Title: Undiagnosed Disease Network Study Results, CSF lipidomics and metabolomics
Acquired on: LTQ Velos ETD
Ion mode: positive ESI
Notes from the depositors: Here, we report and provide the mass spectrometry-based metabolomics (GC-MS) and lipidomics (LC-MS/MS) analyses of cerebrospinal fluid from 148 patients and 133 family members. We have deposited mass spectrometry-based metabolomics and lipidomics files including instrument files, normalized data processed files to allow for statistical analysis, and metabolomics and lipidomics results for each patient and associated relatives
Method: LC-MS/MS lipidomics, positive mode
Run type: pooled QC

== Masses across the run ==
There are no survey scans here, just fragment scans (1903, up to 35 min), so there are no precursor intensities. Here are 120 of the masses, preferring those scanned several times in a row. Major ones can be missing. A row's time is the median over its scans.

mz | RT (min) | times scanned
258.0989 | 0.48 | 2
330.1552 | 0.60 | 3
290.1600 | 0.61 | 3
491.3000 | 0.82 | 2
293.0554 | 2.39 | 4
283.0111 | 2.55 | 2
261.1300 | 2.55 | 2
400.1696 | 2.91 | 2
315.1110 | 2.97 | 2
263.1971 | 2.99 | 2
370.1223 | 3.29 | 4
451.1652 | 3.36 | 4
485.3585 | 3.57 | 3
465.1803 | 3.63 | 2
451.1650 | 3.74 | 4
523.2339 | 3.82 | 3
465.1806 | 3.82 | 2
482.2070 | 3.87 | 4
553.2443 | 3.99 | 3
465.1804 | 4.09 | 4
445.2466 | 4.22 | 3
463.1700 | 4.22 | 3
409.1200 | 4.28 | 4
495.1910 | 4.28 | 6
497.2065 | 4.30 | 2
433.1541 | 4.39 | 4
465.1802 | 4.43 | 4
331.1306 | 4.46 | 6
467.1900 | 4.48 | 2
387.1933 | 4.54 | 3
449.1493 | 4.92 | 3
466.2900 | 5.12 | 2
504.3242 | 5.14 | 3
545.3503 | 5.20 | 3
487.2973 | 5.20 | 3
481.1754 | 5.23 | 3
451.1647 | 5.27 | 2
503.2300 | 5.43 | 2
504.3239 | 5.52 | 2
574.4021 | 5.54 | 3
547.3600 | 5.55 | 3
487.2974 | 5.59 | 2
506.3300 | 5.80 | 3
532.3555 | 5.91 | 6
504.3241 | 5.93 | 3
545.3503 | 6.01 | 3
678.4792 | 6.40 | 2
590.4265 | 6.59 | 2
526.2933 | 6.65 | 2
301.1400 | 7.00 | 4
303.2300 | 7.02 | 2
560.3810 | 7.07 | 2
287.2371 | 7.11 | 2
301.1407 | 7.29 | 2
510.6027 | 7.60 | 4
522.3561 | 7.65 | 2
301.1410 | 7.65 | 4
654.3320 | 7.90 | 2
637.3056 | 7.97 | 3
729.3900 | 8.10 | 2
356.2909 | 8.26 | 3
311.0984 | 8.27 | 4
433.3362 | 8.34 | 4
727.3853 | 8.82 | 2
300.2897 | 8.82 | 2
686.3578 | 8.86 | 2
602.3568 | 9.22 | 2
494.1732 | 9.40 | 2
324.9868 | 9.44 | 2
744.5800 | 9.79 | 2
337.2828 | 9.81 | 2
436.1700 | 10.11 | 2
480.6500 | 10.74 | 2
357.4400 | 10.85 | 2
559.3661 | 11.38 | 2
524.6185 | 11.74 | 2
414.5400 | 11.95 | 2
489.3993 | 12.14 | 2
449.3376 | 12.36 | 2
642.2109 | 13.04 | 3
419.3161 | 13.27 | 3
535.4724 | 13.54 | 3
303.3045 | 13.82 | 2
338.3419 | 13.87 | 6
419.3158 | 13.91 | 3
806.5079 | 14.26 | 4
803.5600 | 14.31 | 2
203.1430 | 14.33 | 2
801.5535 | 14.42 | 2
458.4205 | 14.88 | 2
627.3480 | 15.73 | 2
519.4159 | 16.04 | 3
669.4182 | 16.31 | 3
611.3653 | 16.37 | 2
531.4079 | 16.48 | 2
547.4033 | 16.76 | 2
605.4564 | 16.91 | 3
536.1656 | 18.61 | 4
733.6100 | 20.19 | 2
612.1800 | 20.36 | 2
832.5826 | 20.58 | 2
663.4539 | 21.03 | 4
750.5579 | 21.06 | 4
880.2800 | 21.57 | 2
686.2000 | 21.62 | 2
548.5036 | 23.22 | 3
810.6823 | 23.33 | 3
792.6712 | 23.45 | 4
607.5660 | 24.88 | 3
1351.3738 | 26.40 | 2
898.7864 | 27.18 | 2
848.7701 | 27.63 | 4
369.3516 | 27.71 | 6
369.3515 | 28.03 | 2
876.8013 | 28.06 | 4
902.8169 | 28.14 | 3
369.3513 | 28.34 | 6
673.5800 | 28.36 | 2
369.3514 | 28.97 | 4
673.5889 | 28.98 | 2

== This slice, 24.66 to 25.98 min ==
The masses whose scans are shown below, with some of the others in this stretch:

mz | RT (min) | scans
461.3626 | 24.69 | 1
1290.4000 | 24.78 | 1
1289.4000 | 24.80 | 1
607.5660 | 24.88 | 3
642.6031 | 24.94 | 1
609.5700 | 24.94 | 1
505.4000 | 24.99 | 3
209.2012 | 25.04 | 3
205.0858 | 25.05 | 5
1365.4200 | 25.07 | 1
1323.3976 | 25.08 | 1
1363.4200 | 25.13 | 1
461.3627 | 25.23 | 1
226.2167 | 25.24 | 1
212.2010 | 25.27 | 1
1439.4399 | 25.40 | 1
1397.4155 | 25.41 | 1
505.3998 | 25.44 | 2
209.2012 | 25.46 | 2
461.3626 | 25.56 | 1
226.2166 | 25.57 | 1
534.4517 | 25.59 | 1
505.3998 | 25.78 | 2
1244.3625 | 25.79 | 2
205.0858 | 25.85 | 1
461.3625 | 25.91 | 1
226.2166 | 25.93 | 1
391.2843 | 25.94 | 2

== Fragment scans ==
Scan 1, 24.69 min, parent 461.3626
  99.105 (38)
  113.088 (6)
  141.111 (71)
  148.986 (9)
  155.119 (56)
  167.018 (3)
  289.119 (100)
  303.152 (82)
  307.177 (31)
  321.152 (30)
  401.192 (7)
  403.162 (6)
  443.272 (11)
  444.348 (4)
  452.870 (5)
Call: Ion formula C29H49O4+; adduct and structure open. This scan alone may not settle the call. Much of the strong signal is not assigned to this ion.

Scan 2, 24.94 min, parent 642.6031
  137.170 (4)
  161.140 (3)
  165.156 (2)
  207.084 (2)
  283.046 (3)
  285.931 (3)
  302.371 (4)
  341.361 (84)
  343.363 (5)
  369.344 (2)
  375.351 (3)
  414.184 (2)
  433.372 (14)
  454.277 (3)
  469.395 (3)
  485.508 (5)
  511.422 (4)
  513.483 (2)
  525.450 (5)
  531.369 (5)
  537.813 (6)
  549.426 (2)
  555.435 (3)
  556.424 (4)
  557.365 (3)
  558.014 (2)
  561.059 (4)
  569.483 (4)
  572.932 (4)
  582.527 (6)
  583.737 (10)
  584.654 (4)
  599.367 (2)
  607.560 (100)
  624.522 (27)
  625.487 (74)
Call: Tentative composition C39H80NO5+.

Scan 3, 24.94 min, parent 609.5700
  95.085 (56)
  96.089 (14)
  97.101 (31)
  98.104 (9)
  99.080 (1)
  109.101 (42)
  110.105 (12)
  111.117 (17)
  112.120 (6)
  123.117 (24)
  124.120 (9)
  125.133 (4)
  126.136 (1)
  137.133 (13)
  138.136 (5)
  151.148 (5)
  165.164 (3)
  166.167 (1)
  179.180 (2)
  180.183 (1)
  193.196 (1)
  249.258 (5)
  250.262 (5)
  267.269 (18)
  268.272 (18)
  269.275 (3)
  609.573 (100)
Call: Low-mass fragments fit 151.148 C11H19+, 137.133 C10H17+, 125.133 C9H17+, 123.117 C9H15+, 111.117 C8H15+, 109.101 C8H13+, 97.101 C7H13+, 95.085 C7H11+. Candidate ion formulas, none certain: C41H73N2O+, score 0.12.

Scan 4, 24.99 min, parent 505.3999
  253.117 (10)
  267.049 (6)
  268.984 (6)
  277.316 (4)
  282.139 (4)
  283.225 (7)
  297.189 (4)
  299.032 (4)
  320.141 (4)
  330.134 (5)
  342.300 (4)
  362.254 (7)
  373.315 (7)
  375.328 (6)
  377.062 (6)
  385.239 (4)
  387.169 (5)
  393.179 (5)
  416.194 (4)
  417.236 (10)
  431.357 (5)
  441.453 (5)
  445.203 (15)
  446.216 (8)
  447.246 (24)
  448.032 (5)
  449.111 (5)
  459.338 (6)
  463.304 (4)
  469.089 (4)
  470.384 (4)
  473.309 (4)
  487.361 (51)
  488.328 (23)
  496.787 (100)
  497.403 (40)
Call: Tentative composition C30H53N2O4+. This scan alone may not settle the call.

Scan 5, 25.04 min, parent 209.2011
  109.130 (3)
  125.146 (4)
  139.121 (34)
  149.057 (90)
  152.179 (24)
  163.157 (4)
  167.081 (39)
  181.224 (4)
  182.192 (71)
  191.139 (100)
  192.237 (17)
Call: Ion formula C13H25N2+; adduct and structure open. This scan alone may not settle the call. Much of the strong signal is not assigned to this ion.

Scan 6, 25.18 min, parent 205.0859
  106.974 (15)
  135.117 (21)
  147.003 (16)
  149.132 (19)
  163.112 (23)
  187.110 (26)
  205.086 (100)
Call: Ion formula C12H13O3+; adduct and structure open. This scan alone may not settle the call.

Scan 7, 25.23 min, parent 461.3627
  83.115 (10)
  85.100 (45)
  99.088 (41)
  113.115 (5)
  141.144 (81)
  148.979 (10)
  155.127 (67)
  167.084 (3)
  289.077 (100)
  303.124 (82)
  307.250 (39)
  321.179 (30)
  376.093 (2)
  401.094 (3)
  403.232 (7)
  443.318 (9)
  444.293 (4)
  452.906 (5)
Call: Ion formula C29H49O4+; adduct and structure open. This scan alone may not settle the call. Much of the strong signal is not assigned to this ion.

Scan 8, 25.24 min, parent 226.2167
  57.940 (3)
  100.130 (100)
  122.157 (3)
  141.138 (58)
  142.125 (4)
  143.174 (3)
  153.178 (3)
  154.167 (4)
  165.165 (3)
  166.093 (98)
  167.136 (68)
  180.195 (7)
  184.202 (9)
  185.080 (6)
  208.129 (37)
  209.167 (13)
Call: Tentative composition C14H28NO+. This scan alone may not settle the call. Much of the strong signal is not assigned to this ion.

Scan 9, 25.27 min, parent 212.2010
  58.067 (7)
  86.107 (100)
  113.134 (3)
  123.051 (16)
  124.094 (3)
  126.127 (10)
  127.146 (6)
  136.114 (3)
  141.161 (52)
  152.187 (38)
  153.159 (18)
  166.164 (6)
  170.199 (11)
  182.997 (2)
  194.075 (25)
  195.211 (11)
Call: Tentative composition C13H26NO+. Much of the strong signal is not assigned to this ion.

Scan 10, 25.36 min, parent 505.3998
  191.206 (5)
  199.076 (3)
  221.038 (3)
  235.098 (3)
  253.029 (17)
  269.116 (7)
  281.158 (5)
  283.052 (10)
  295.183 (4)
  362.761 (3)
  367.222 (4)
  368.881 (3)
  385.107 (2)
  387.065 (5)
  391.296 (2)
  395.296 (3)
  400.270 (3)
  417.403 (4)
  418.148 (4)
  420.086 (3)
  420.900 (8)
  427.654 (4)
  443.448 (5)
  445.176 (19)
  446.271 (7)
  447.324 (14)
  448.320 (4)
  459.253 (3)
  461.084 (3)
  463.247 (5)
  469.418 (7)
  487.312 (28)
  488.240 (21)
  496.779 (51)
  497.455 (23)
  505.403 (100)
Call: Tentative composition C30H53N2O4+. This scan alone may not settle the call.

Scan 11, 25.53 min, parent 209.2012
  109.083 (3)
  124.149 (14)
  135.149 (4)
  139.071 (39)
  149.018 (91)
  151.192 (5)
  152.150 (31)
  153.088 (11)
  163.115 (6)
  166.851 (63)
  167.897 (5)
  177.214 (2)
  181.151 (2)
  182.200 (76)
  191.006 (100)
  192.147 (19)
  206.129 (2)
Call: Ion formula C13H25N2+; adduct and structure open. This scan alone may not settle the call. Much of the strong signal is not assigned to this ion.

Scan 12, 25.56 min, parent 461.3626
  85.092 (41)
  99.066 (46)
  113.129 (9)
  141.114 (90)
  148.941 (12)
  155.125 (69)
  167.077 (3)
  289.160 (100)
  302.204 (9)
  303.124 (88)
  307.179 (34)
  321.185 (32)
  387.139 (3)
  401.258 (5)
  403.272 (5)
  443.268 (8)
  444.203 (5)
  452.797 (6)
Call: Ion formula C29H49O4+; adduct and structure open. This scan alone may not settle the call. Much of the strong signal is not assigned to this ion.

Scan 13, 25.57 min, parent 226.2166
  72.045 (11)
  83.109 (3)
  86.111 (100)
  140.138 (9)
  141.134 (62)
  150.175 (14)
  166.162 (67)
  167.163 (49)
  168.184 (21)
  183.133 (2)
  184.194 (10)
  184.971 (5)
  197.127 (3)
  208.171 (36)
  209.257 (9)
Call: Tentative composition C14H28NO+. This scan alone may not settle the call. Much of the strong signal is not assigned to this ion.

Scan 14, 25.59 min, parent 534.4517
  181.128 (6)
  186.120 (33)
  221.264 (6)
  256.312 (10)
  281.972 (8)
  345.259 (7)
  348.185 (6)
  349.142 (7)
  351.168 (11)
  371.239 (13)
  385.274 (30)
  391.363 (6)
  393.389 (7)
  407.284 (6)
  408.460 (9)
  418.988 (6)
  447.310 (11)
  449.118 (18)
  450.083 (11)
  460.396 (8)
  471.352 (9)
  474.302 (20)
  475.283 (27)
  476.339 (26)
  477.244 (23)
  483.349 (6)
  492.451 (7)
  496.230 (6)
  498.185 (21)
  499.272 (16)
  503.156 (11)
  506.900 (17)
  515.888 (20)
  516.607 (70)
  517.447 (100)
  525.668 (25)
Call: Tentative composition C33H60NO4+.

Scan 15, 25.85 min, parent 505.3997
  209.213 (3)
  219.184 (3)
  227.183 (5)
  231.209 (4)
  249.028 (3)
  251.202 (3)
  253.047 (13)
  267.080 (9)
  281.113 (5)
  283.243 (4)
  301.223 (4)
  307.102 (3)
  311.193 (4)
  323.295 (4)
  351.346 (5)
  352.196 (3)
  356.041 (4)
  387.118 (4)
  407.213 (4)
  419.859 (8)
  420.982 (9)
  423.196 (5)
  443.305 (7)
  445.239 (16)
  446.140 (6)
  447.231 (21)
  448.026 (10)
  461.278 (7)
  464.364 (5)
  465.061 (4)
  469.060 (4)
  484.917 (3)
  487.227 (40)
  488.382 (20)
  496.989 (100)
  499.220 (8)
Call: Tentative composition C30H53N2O4+. This scan alone may not settle the call. Much of the strong signal is not assigned to this ion.

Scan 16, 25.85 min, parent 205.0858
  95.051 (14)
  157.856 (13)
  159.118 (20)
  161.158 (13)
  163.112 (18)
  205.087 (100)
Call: Tentative composition C12H13O3+. This scan alone may not settle the call.

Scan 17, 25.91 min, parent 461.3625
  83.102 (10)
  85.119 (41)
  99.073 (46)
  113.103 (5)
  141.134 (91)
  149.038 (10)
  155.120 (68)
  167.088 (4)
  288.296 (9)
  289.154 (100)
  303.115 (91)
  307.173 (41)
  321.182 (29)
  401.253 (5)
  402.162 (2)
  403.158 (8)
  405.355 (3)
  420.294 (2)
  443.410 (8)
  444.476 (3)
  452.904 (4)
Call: Ion formula C29H49O4+; adduct and structure open. This scan alone may not settle the call. Much of the strong signal is not assigned to this ion.

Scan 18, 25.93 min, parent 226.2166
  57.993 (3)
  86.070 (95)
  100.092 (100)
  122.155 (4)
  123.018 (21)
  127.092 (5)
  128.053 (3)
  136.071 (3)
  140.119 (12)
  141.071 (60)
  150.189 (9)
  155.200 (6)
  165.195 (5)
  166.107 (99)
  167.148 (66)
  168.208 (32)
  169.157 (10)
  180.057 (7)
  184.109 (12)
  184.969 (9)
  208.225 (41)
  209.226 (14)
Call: Tentative composition C14H28NO+. This scan alone may not settle the call. Much of the strong signal is not assigned to this ion.

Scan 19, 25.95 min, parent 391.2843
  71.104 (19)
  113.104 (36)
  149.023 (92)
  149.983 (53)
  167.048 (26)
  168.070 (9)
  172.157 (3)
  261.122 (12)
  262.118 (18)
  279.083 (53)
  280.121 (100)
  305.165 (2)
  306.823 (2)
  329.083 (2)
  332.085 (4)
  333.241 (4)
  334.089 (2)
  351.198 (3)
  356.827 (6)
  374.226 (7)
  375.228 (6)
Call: Tentative composition C24H39O4+. Much of the strong signal is not assigned to this ion.

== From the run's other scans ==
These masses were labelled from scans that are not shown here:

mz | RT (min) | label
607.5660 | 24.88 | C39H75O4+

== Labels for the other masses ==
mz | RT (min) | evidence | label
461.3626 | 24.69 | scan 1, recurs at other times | probably C29H49O4+ (the spectrum may be mixed) (perhaps background, or a peak's tail)
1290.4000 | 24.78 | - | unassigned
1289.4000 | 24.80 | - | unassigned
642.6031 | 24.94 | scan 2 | tentatively C39H80NO5+
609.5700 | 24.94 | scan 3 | unassigned
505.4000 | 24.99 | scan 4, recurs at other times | tentatively C30H53N2O4+ (perhaps background, or a peak's tail)
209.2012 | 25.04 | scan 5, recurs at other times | probably C13H25N2+ (the spectrum may be mixed) (perhaps background, or a peak's tail)
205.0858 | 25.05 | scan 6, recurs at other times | probably C12H13O3+ (perhaps background, or a peak's tail)
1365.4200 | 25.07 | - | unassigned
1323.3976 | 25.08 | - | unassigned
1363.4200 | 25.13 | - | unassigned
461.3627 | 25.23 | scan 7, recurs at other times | probably C29H49O4+ (the spectrum may be mixed) (perhaps background, or a peak's tail)
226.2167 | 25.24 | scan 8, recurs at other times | tentatively C14H28NO+ (the spectrum may be mixed) (perhaps background, or a peak's tail)
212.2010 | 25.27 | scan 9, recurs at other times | tentatively C13H26NO+ (the spectrum may be mixed) (perhaps background, or a peak's tail)
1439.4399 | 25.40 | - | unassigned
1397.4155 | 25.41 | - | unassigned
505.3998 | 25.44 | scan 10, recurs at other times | tentatively C30H53N2O4+ (perhaps background, or a peak's tail)
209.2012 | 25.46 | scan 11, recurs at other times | probably C13H25N2+ (the spectrum may be mixed) (perhaps background, or a peak's tail)
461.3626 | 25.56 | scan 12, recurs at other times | probably C29H49O4+ (the spectrum may be mixed) (perhaps background, or a peak's tail)
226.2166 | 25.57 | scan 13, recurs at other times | tentatively C14H28NO+ (the spectrum may be mixed) (perhaps background, or a peak's tail)
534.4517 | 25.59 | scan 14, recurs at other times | tentatively C33H60NO4+ (perhaps background, or a peak's tail)
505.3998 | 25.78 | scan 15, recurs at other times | tentatively C30H53N2O4+ (the spectrum may be mixed) (perhaps background, or a peak's tail)
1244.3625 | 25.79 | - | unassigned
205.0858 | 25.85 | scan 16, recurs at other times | tentatively C12H13O3+ (perhaps background, or a peak's tail)
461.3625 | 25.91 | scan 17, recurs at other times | probably C29H49O4+ (the spectrum may be mixed) (perhaps background, or a peak's tail)
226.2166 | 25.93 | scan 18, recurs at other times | tentatively C14H28NO+ (the spectrum may be mixed) (perhaps background, or a peak's tail)
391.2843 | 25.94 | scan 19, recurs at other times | tentatively C24H39O4+ (the spectrum may be mixed) (perhaps background, or a peak's tail)